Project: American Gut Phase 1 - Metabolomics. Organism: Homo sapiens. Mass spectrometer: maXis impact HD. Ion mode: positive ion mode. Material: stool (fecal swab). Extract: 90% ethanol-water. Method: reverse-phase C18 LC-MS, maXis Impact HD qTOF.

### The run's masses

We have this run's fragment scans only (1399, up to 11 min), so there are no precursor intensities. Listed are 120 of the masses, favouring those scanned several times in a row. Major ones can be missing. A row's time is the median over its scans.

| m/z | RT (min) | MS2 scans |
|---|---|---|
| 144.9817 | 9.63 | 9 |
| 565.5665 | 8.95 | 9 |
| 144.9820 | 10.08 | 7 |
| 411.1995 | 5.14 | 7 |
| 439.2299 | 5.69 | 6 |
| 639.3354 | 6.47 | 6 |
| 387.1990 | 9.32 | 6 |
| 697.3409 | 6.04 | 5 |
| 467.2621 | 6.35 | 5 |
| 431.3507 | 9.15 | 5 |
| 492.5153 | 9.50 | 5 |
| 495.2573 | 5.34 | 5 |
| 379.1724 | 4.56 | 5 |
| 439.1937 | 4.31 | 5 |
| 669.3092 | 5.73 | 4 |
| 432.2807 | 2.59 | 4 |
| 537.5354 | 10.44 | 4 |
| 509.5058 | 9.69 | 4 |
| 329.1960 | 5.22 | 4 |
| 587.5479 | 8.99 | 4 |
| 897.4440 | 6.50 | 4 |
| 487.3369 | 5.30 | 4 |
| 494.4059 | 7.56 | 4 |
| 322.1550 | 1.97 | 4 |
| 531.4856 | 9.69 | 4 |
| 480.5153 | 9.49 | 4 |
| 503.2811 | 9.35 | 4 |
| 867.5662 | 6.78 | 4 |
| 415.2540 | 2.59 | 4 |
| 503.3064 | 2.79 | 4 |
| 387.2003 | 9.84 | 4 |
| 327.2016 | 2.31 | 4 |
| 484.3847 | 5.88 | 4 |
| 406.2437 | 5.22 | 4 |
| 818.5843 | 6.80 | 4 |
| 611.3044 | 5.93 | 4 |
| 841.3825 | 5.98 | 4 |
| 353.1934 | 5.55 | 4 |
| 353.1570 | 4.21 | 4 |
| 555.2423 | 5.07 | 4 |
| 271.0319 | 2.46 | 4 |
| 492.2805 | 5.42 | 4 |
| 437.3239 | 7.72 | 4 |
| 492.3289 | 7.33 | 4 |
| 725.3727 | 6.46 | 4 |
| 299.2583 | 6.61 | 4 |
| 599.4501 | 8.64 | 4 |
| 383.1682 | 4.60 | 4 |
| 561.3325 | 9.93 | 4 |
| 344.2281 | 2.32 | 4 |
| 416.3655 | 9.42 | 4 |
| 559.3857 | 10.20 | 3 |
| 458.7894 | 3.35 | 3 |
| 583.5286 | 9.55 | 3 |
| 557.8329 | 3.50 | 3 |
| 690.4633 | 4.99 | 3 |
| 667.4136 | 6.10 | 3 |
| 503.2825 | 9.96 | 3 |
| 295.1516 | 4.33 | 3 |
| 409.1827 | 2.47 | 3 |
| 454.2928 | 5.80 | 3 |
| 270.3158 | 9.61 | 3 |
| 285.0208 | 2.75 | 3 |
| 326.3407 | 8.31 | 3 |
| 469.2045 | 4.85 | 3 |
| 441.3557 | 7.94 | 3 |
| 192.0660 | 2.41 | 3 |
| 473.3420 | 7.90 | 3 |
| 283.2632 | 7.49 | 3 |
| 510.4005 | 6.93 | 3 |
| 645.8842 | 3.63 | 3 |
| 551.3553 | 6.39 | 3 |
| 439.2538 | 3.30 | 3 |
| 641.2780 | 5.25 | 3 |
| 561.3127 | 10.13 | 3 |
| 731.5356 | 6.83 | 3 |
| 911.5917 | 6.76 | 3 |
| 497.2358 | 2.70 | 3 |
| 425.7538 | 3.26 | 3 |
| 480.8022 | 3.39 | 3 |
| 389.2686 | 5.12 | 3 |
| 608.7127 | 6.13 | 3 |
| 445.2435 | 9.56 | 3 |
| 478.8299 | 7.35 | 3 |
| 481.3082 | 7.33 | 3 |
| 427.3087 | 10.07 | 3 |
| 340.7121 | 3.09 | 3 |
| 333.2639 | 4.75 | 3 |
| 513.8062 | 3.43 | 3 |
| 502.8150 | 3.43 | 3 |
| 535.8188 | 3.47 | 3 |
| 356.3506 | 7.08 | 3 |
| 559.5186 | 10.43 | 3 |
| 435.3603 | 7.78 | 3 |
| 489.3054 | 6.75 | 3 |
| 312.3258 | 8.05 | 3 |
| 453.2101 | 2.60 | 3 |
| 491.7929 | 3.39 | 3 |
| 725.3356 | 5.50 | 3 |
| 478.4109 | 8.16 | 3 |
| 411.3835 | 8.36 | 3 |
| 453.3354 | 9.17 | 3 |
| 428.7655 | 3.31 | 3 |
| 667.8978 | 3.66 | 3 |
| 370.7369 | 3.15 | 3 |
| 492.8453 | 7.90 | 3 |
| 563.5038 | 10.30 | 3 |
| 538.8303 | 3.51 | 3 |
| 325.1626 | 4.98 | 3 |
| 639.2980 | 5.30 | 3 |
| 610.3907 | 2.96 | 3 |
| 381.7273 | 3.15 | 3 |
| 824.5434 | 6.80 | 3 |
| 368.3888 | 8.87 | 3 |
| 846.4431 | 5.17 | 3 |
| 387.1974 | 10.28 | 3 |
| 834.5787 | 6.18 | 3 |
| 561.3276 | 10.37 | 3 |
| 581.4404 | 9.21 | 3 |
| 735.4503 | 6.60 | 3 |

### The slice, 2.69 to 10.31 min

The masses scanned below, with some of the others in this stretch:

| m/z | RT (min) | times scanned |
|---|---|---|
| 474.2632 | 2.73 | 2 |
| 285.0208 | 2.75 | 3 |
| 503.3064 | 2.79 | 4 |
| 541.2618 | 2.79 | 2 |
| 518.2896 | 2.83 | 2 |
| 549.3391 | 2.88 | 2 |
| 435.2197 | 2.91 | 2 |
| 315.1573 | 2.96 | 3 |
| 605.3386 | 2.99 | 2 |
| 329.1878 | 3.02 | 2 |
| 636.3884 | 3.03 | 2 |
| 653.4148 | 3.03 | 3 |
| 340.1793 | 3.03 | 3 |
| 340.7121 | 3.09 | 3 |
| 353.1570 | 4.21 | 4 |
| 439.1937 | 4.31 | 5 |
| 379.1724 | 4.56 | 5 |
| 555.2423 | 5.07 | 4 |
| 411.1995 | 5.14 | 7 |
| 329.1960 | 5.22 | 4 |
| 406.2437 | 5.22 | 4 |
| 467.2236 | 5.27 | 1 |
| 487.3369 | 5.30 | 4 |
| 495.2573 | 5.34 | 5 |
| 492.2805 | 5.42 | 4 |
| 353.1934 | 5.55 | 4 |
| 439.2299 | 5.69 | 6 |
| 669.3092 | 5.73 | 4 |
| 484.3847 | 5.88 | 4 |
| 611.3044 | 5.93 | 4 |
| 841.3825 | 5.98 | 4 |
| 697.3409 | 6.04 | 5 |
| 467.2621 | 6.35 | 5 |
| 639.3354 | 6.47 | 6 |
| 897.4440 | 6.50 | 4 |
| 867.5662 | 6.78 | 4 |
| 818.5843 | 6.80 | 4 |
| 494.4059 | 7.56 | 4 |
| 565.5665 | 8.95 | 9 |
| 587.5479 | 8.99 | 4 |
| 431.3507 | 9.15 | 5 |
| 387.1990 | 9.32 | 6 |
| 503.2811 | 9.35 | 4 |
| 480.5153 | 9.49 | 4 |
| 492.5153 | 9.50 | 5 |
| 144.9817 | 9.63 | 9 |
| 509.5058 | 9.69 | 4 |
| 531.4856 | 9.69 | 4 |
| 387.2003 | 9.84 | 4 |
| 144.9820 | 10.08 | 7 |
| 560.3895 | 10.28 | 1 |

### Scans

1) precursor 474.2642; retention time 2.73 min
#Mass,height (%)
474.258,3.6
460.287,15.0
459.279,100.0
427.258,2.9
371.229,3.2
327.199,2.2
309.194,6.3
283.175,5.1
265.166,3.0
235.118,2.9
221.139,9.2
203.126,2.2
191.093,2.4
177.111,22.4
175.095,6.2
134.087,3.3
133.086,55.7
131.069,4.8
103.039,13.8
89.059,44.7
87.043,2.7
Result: Low-mass fragments fit 133.086 C6H13O3+, 103.039 C4H7O3+, 89.059 C4H9O2+. No confident formula. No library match.

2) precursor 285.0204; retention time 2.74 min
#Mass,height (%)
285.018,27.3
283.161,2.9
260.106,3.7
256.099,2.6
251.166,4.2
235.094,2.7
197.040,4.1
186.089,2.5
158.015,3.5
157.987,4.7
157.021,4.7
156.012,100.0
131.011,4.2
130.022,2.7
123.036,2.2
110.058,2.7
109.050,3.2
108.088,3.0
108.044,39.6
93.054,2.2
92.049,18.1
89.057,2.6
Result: Likely Sulfachloropyridazine, Nc1ccc(S(=O)(=O)Nc2ccc(Cl)nn2)cc1 (C10H9ClN4O2S, [M+H]+). Estimated probability 0.88. Likely class: Benzene and substituted derivatives.
Peak assignments: 92.049 C6H6N+ (piece *c1ccc(N)cc1); 108.044 C6H6NO+; 156.012 C6H6NO2S+ (piece *S(=O)(=O)c1ccc(N)cc1); 285.018 C10H10ClN4O2S+ (precursor)
Possible structures for C10H9ClN4O2S [M+H]+ (probability): Sulfachloropyridazine, Nc1ccc(S(=O)(=O)Nc2ccc(Cl)nn2)cc1: 88%; Sulfaclozine, Nc1ccc(S(=O)(=O)Nc2cncc(Cl)n2)cc1: 4%; none of these: 8%

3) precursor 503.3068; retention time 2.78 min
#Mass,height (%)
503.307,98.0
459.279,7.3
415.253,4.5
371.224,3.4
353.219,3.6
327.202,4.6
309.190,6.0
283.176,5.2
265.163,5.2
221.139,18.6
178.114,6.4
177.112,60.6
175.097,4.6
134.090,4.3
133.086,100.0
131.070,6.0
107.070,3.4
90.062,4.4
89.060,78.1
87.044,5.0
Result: undecaethylene glycol, C22H46O12, [M+H]+, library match (level 2). SMILES OCCOCCOCCOCCOCCOCCOCCOCCOCCOCCOCCO. Compound class: Organic oxygen compounds > Organooxygen compounds.
Peak assignments: 87.044 C4H7O2+; 89.060 C4H9O2+ (piece *CCOCCO); 107.070 C4H11O3+ (piece *OCCOCCO); 131.070 C6H11O3+; 133.086 C6H13O3+ (piece *CCOCCOCCO); 175.097 C8H15O4+; 177.112 C8H17O4+ (piece *CCOCCOCCOCCO); 221.139 C10H21O5+ (piece *CCOCCOCCOCCOCCO); 265.163 C12H25O6+ (piece *CCOCCOCCOCCOCCOCCO); 283.176 C12H27O7+ (piece *OCCOCCOCCOCCOCCOCCO); 327.202 C14H31O8+ (piece *OCCOCCOCCOCCOCCOCCOCCO); 503.307 C22H47O12+ (precursor)

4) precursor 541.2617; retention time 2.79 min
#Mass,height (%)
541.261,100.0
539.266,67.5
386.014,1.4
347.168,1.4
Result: Appears at about the same time as scan 3, and the two masses fit one molecule, C22H46O12, as [M+H]+ there and [M+K]+ here. So this ion is probably C22H46KO12+.

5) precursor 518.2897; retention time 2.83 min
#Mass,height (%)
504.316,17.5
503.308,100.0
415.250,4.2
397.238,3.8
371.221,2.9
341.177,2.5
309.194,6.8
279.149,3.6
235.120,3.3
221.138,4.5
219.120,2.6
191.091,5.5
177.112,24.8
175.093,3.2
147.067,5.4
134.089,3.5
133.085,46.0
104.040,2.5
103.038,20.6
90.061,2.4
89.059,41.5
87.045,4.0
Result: Low-mass fragments fit 103.038 C4H7O3+, 89.059 C4H9O2+. No confident formula. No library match.

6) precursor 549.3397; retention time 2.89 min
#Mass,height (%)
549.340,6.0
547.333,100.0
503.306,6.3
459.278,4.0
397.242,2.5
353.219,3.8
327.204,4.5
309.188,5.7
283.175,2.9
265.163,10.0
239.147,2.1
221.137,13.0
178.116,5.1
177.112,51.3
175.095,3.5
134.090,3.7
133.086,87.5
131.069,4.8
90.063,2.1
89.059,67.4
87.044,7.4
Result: Low-mass fragments fit 89.059 C4H9O2+, 87.044 C4H7O2+. No confident formula. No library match.

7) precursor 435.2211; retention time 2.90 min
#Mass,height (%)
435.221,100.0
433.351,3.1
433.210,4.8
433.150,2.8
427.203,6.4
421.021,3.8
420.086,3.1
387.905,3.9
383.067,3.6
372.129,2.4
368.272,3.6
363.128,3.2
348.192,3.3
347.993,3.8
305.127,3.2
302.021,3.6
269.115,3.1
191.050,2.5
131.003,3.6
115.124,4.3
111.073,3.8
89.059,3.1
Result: Ion formula probably C18H36NaO10+. Another ion of the same compound would help confirm this.

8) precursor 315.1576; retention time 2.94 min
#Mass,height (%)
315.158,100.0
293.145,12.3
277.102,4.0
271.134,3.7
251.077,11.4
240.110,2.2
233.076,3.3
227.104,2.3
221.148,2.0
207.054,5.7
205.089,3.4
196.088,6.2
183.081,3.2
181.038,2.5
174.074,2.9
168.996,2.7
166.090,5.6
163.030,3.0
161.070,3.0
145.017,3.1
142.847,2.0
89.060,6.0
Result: Ion formula probably C19H23O4+. This scan alone may not settle the call.

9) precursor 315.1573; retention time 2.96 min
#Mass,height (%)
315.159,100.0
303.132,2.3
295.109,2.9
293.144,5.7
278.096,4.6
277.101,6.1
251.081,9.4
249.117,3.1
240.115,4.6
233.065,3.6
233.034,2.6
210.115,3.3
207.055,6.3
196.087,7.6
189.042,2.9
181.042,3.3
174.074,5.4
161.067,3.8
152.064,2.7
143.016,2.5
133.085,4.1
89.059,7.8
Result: Ion formula probably C19H23O4+. This scan alone may not settle the call.

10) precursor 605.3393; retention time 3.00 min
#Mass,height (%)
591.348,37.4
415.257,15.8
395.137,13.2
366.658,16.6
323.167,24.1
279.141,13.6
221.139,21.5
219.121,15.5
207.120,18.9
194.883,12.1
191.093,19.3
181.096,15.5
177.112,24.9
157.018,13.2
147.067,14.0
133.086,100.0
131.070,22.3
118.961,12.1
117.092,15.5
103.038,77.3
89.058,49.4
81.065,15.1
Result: Ion formula probably C26H53O15+. This scan alone may not settle the call.

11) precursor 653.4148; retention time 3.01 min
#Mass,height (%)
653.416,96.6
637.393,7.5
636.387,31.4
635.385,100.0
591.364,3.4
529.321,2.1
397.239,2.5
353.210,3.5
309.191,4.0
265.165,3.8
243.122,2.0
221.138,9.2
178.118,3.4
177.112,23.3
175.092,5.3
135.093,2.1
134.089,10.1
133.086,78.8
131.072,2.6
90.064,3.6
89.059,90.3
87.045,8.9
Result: Low-mass fragments fit 133.086 C6H13O3+, 89.059 C4H9O2+. No confident formula. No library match.

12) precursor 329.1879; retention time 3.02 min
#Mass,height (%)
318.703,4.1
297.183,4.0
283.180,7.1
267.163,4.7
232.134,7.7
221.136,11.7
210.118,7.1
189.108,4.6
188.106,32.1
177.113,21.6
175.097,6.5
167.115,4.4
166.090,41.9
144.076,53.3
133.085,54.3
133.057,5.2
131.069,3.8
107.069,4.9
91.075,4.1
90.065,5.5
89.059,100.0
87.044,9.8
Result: Low-mass fragments fit 89.059 C4H9O2+, 87.044 C4H7O2+. No confident formula. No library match.

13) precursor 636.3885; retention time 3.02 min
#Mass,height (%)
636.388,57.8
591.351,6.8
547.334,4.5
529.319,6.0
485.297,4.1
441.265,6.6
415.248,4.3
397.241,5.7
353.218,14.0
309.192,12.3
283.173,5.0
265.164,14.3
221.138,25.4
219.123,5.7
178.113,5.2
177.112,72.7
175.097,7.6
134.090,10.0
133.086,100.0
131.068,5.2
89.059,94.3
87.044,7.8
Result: Low-mass fragments fit 133.086 C6H13O3+, 89.059 C4H9O2+, 87.044 C4H7O2+. No confident formula. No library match.

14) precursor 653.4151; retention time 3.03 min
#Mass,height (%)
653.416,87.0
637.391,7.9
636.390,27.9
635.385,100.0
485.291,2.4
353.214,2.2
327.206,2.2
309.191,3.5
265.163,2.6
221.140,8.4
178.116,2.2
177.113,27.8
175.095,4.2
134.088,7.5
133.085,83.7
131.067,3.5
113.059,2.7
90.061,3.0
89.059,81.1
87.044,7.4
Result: Low-mass fragments fit 89.059 C4H9O2+, 87.044 C4H7O2+. No confident formula. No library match.

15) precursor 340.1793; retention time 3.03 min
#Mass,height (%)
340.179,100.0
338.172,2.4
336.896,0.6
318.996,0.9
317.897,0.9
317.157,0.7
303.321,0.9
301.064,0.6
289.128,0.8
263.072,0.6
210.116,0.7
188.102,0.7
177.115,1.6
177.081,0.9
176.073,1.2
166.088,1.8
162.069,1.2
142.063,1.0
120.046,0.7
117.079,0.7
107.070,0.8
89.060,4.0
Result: Low-mass fragments fit 107.070 C4H11O3+, 89.060 C4H9O2+. No confident formula. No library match.

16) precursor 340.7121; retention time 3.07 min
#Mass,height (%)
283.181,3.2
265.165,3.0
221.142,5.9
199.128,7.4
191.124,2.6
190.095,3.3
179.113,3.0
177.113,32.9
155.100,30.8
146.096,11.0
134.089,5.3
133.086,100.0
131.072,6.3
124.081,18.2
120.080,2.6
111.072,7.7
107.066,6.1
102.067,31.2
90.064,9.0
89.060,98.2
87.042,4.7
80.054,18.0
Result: Low-mass fragments fit 133.086 C6H13O3+, 89.060 C4H9O2+. No confident formula. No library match.

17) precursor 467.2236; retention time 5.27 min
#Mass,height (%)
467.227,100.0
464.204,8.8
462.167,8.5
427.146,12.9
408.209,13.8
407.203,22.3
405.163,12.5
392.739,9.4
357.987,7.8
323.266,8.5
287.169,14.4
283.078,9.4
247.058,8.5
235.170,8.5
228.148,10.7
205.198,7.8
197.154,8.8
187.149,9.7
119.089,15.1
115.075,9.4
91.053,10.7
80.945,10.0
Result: Precursor loses C2H4O2 to 407.203. Low-mass fragments fit 91.053 C7H7+. No confident formula. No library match.

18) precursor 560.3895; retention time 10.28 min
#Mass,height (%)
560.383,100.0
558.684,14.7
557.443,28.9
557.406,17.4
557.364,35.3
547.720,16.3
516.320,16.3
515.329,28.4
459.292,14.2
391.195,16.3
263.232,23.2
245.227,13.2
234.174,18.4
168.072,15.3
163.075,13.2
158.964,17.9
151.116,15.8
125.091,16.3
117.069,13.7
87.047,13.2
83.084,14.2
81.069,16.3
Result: Precursor loses C2H7N to 515.329. Low-mass fragments fit 117.069 C9H9+, 81.069 C6H9+. No confident formula. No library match.

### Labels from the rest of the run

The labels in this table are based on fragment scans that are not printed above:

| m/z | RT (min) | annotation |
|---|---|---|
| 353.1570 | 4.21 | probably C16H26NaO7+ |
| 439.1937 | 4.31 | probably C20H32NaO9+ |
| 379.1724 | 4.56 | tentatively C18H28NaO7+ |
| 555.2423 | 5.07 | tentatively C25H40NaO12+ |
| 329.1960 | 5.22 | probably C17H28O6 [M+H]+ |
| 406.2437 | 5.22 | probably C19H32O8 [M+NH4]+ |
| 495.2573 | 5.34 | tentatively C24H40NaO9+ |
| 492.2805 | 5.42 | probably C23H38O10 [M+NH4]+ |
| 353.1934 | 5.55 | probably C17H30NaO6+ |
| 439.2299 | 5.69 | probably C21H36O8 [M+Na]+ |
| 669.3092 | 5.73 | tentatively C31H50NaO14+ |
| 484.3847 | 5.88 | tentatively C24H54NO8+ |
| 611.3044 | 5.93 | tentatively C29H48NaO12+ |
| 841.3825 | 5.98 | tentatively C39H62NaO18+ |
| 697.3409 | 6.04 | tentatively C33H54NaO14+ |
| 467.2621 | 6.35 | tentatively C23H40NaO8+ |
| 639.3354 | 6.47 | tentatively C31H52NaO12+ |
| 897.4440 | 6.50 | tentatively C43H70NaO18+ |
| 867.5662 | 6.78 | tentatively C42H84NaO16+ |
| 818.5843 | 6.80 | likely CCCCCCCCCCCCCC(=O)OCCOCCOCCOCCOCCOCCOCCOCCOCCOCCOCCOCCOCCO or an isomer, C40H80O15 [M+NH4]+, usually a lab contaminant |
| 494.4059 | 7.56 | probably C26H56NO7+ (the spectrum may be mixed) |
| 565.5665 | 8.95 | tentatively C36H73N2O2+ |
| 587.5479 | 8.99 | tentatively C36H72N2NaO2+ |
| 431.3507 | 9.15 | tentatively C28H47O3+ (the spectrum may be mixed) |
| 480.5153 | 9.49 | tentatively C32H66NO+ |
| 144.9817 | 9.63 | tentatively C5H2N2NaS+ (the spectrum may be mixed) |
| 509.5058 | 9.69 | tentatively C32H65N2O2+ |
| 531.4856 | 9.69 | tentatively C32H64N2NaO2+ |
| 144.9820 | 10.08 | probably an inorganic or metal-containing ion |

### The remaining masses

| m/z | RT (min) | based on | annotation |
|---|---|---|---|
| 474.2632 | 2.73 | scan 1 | unknown |
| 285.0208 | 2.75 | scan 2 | likely Sulfachloropyridazine, C10H9ClN4O2S [M+H]+, often an added standard |
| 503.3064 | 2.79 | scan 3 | putatively undecaethylene glycol, C22H46O12 [M+H]+, usually a lab contaminant |
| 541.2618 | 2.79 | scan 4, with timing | probably [M+K]+ of the molecule that gives 503.3064 (putatively undecaethylene glycol), usually a lab contaminant |
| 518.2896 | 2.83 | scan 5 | unknown |
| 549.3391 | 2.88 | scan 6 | unknown |
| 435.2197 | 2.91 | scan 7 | tentatively C18H36NaO10+ |
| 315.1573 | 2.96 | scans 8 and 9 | tentatively C19H23O4+ |
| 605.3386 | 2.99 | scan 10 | tentatively C26H53O15+ |
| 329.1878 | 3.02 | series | probably a PEG-type polymer or detergent, in a series 44.026 Da apart in neutral mass |
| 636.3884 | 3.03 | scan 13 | unknown |
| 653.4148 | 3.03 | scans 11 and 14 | unknown |
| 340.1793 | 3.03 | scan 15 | unknown |
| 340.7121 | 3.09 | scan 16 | unknown |
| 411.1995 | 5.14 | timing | probably [M+Na]+ of the molecule that gives 406.2437 (C19H32O8) |
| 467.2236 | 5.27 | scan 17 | unknown |
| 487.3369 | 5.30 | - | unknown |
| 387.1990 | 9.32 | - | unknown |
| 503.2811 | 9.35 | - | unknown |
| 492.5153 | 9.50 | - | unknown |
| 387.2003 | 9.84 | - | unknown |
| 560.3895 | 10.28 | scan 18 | unknown |

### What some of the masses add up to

- At 2.79 min, 2 masses probably come from one molecule, putatively undecaethylene glycol (C22H46O12), usually a lab contaminant: 503.3064 [M+H]+ and 541.2618 [M+K]+.
- At 5.22 min, 2 masses probably come from one molecule, C19H32O8: 406.2437 [M+NH4]+ and 411.1995 [M+Na]+.